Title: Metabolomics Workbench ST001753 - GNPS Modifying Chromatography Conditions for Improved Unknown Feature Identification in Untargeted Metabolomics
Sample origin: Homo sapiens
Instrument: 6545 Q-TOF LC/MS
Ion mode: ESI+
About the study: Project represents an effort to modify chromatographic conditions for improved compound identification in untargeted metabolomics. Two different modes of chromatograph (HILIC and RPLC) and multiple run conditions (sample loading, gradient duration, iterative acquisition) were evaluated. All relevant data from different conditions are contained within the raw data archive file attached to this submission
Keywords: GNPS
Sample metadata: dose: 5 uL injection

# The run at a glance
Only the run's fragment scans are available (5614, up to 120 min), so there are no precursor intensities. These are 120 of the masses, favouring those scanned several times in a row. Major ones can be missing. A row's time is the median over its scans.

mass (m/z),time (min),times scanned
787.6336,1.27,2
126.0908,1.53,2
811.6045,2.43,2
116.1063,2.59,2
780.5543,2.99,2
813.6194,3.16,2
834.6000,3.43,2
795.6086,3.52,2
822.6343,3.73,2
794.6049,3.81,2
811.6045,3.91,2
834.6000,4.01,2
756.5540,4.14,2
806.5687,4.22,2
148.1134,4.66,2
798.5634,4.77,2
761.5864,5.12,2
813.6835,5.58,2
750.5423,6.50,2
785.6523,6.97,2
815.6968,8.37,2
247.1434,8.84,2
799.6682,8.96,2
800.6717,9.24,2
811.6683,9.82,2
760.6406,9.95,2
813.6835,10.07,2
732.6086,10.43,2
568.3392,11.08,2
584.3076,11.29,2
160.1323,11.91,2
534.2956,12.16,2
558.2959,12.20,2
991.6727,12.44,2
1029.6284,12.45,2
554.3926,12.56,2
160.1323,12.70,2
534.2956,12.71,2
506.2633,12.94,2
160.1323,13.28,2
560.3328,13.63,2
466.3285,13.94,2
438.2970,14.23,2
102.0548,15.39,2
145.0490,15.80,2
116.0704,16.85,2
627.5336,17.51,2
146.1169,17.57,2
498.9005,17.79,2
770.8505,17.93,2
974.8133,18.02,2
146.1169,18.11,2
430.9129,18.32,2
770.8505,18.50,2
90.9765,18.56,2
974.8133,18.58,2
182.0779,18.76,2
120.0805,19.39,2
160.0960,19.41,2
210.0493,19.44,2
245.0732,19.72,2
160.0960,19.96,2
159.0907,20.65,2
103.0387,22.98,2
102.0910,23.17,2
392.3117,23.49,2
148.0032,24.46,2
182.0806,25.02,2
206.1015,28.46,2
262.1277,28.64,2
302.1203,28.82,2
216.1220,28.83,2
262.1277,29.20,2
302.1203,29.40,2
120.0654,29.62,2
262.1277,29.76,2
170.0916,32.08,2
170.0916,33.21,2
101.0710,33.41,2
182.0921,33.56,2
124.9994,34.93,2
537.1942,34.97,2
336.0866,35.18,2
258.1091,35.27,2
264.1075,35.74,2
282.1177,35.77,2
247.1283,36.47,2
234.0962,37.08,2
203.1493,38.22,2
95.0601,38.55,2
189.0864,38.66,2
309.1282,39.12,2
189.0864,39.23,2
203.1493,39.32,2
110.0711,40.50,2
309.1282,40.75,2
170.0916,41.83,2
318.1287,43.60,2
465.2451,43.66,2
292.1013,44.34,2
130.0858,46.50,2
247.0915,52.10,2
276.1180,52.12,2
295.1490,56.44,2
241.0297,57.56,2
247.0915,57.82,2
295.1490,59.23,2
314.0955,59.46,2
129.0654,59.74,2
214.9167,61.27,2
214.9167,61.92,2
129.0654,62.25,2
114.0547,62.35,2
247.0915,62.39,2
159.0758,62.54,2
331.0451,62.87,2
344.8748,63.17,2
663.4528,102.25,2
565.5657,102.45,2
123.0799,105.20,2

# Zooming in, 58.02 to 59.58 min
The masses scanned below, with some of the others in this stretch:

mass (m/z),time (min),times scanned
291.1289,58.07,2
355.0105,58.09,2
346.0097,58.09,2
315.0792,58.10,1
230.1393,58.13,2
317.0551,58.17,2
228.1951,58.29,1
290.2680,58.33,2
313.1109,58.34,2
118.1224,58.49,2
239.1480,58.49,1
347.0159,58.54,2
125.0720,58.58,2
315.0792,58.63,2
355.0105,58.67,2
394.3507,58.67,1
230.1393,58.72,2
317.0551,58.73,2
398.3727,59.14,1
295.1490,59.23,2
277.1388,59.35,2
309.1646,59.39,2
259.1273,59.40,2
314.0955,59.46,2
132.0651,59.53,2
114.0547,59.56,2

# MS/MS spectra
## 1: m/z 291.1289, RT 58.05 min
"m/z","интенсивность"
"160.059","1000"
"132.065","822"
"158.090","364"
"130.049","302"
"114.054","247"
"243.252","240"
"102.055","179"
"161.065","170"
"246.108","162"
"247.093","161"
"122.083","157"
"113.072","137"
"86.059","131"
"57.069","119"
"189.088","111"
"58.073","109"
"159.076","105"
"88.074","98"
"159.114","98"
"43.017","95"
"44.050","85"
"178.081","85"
C10H19N4O6+; most likely C10H18N4O6 as [M+H]+. No structure assigned.
Structure candidates for C10H18N4O6 [M+H]+, most likely first:
- NC(=O)CN(CCN(CC(=O)O)CC(=O)O)CC(N)=O, p=48%
- NC(=O)CN(CCN(CC(N)=O)CC(=O)O)CC(=O)O, p=15%
- NC(=O)CN(CCN(CNC=O)CC(=O)O)COC=O, p=4%
- something else, p=33%

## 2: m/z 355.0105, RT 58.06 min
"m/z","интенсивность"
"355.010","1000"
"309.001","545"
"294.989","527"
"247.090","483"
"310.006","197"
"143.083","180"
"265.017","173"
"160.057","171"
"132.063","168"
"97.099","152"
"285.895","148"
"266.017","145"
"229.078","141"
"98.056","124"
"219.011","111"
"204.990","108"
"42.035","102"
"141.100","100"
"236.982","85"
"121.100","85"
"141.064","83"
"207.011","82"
Precursor loses C2H4O2 to 294.989.

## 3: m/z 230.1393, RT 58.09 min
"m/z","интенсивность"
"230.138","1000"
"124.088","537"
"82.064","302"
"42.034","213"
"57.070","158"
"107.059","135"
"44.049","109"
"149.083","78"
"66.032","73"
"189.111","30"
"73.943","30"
Ion formula probably C12H16N5+. A better scan would help confirm this.

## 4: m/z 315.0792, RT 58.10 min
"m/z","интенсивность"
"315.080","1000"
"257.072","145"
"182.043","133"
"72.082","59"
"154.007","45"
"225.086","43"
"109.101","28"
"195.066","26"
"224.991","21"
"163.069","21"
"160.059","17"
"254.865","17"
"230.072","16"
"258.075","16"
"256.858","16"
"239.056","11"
[M+Na]+ of C10H16N2O8, probably EDTA, O=C(O)CN(CCN(CC(=O)O)CC(=O)O)CC(=O)O. Likely class: Carboxylic acids and derivatives.
Structure candidates for C10H16N2O8 [M+Na]+, most likely first:
- EDTA, O=C(O)CN(CCN(CC(=O)O)CC(=O)O)CC(=O)O, p=71%
- something else, p=29%

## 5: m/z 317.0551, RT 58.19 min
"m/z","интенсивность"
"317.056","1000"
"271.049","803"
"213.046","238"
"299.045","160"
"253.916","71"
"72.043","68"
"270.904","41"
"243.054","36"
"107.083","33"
Precursor loses H2O to 299.045, CH2O2 to 271.049. Low-mass fragments fit 72.043 C3H6NO+. Ranked ion formulas (unconfirmed): C10H13N4O6S+ 0.28.

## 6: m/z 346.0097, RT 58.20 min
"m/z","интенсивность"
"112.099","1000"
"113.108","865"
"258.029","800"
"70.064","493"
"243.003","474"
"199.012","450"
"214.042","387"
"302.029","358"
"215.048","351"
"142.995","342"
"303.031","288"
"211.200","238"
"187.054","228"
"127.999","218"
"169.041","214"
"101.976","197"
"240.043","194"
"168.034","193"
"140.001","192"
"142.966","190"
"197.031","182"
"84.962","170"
Low-mass fragments fit 113.108 C6H13N2+, 70.064 C4H8N+. Often a marker: 70.064 (proline immonium); isomers are possible.

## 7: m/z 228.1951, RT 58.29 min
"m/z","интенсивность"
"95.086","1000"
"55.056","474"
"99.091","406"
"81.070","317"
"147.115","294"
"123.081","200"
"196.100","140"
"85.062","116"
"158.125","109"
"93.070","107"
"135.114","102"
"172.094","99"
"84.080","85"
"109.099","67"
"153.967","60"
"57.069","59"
Ion formula C13H26NO2+; adduct and structure open.

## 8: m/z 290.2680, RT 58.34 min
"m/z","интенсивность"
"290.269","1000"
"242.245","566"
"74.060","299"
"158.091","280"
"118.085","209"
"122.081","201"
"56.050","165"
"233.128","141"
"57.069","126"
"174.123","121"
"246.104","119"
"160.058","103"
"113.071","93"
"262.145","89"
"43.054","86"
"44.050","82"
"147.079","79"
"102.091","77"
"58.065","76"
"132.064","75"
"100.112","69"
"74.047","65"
C16H36NO3+; most likely C16H35NO3 as [M+H]+. No structure assigned.

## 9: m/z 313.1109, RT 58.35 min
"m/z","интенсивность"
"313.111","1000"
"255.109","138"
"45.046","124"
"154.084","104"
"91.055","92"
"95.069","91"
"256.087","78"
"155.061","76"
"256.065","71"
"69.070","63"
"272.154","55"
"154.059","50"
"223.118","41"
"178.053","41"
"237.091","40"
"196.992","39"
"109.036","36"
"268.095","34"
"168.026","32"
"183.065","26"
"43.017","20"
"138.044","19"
Tentatively Argininosuccinic acid, N=C(NCCCC(N)C(=O)O)NC(CC(=O)O)C(=O)O or a related isomer (C10H18N4O6, [M+Na]+). A better scan would help confirm this.
Structure candidates for C10H18N4O6 [M+Na]+, most likely first:
- Argininosuccinic acid, N=C(NCCCC(N)C(=O)O)NC(CC(=O)O)C(=O)O, p=28%
- NC(=O)CN(CCN(CC(N)=O)CC(=O)O)CC(=O)O, p=4%
- NC(N)=NCCCC(NC(CC(=O)O)C(=O)O)C(=O)O, p=3%
- something else, p=65%

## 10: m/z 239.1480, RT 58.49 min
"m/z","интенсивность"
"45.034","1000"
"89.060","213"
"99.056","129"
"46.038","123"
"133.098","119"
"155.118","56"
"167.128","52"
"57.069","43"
[M+H]+ of C10H22O6, probably pentaethylene glycol, OCCOCCOCCOCCOCCO. Likely class: Organooxygen compounds. A better scan would help confirm this.
Structure candidates for C10H22O6 [M+H]+, most likely first:
- pentaethylene glycol, OCCOCCOCCOCCOCCO, p=71%
- something else, p=29%

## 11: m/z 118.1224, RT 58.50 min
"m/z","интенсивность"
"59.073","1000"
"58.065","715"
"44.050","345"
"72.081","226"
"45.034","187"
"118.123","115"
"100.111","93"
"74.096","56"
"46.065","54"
Precursor loses C2H6O to 72.081. [M+H]+ of C6H15NO, probably N,N-Diethylethanolamine, CCN(CC)CCO. Likely class: Organonitrogen compounds.
Structure candidates for C6H15NO [M+H]+, most likely first:
- N,N-Diethylethanolamine, CCN(CC)CCO, p=80%
- something else, p=20%

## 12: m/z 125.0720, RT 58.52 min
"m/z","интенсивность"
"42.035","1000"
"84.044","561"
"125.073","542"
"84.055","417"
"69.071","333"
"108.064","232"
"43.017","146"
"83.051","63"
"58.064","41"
Low-mass fragments fit 84.044 C4H6NO+, 43.017 C2H3O+, 42.035 C2H4N+. Often a marker: 84.044 (glutamate or glutamine fragment); isomers are possible.

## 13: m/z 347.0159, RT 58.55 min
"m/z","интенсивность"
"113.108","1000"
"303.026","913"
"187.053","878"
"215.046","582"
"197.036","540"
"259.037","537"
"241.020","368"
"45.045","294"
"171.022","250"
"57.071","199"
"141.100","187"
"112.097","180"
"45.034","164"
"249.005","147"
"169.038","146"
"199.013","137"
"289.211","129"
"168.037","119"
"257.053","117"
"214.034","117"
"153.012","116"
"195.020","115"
Precursor loses CO2 to 303.026. Low-mass fragments fit 113.108 C6H13N2+, 57.071 C4H9+, 45.034 C2H5O+.

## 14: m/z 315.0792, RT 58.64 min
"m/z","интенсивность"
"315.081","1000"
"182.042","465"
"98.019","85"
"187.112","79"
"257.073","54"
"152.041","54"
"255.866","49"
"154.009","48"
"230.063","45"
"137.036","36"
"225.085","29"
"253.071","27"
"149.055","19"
[M+Na]+ of C10H16N2O8, probably EDTA, O=C(O)CN(CCN(CC(=O)O)CC(=O)O)CC(=O)O. Likely class: Carboxylic acids and derivatives.
Structure candidates for C10H16N2O8 [M+Na]+, most likely first:
- EDTA, O=C(O)CN(CCN(CC(=O)O)CC(=O)O)CC(=O)O, p=87%
- O=C(O)CNC(CCN(CC(=O)O)CC(=O)O)C(=O)O, p=4%
- something else, p=9%

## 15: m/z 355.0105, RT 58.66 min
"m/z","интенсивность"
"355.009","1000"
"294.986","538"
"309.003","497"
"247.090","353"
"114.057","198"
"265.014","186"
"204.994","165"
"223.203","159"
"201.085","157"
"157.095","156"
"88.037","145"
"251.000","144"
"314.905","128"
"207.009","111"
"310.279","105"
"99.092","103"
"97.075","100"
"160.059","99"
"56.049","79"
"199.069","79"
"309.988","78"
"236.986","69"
Precursor loses CH3NO to 309.988. Low-mass fragments fit 99.092 C5H11N2+, 97.075 C5H9N2+, 56.049 C3H6N+.

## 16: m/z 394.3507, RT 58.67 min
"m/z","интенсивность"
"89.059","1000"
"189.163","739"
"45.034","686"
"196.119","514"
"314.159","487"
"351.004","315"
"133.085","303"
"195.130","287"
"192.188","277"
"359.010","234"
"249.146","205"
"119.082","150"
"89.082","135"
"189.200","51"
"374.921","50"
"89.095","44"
Ion formula probably C21H48NO5+. A better scan would help confirm this.

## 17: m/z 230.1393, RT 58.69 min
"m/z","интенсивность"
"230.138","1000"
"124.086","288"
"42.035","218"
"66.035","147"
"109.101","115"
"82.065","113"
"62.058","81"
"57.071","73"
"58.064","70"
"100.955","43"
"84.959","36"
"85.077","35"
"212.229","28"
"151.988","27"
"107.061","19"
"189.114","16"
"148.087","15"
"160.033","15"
Ion formula C12H16N5+; adduct and structure open. A better scan would help confirm this.

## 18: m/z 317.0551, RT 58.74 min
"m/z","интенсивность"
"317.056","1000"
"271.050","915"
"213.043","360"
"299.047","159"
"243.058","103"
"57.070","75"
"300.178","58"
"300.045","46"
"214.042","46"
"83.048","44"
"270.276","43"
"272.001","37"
Precursor loses CH2O2 to 271.050. Low-mass fragments fit 57.070 C4H9+. Ranked ion formulas (unconfirmed): C13H14N2NaO4S+ 0.10.

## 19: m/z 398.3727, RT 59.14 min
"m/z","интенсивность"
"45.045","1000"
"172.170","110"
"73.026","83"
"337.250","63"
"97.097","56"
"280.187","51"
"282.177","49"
Ranked ion formulas (unconfirmed): C23H48N3O2+ 0.35.

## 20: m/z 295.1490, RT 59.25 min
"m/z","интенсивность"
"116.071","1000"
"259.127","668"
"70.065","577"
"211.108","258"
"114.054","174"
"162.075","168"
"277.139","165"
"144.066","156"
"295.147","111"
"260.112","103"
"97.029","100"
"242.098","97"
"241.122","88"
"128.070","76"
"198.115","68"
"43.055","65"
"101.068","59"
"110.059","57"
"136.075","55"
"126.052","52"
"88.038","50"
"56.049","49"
C11H23N2O7+; most likely C11H22N2O7 as [M+H]+. No structure assigned. Likely class: Carboxylic acids and derivatives.
Structure candidates for C11H22N2O7 [M+H]+, most likely first:
- NCCCC(NCC(=O)C(O)C(O)C(O)CO)C(=O)O, p=15%
- NC(CCCNCC(=O)C(O)C(O)C(O)CO)C(=O)O (in silico), p=12%
- NC(CCCNCC1(O)OCC(O)C(O)C1O)C(=O)O, p=4%
- something else, p=69%

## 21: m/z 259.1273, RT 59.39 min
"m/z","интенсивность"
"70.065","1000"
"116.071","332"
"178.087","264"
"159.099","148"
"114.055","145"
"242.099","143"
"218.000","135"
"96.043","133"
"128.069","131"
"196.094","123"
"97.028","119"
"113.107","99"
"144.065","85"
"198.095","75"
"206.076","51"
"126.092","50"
Precursor loses NH3 to 242.099. Ion formula probably C11H19N2O5+. Likely class: Carboxylic acids and derivatives.

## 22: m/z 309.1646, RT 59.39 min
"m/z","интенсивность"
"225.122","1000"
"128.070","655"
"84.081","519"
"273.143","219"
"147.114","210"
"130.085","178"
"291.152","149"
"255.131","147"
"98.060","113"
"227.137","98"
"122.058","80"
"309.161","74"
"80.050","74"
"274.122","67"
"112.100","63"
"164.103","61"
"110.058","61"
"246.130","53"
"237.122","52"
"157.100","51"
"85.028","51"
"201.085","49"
C12H24N2O7, [M+H]+: fructosyl-lysine or an isomer (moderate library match). NC(CCCCNCC(=O)C(O)C(O)C(O)CO)C(=O)O. Class: Organic acids and derivatives > Carboxylic acids and derivatives.

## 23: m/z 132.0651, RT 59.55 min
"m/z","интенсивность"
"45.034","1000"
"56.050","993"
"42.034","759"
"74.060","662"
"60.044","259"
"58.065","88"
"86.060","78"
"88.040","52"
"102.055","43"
Ion formula C5H10NO3+; adduct and structure open.

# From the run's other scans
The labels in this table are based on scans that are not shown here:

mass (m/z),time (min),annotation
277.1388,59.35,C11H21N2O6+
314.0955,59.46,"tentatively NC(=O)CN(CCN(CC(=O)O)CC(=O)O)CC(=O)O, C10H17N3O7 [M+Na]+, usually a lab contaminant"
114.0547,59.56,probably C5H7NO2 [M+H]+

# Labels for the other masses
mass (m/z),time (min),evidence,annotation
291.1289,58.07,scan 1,probably C10H18N4O6 [M+H]+
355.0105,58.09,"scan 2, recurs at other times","no label (perhaps background, or a peak's tail)"
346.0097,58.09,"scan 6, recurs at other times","no label (perhaps background, or a peak's tail)"
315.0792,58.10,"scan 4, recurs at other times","likely EDTA, C10H16N2O8 [M+Na]+, usually a lab contaminant (perhaps background, or a peak's tail)"
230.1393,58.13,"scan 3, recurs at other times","tentatively C12H16N5+ (perhaps background, or a peak's tail)"
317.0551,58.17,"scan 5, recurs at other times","no label (perhaps background, or a peak's tail)"
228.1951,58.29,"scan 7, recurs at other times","probably C13H26NO2+ (perhaps background, or a peak's tail)"
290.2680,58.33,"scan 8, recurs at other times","probably C16H35NO3 [M+H]+ (perhaps background, or a peak's tail)"
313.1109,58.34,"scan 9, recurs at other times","tentatively Argininosuccinic acid or an isomer, C10H18N4O6 [M+Na]+ (perhaps background, or a peak's tail)"
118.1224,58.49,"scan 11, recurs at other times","likely N,N-Diethylethanolamine, C6H15NO [M+H]+, usually a lab contaminant (perhaps background, or a peak's tail)"
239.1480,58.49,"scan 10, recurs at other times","likely pentaethylene glycol, C10H22O6 [M+H]+, usually a lab contaminant (perhaps background, or a peak's tail)"
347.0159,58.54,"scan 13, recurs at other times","no label (perhaps background, or a peak's tail)"
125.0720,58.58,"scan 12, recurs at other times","no label (perhaps background, or a peak's tail)"
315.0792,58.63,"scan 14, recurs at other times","likely EDTA, C10H16N2O8 [M+Na]+, usually a lab contaminant (perhaps background, or a peak's tail)"
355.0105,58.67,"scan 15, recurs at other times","no label (perhaps background, or a peak's tail)"
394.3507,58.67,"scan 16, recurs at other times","tentatively C21H48NO5+ (perhaps background, or a peak's tail)"
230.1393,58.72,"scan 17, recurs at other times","probably C12H16N5+ (perhaps background, or a peak's tail)"
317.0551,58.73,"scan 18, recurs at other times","no label (perhaps background, or a peak's tail)"
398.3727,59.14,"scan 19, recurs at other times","no label (perhaps background, or a peak's tail)"
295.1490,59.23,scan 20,probably C11H22N2O7 [M+H]+
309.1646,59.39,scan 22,"tentatively fructosyl-lysine or an isomer, C12H24N2O7 [M+H]+"
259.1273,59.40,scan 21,tentatively C11H19N2O5+
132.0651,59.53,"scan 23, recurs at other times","C5H10NO3+ (perhaps background, or a peak's tail)"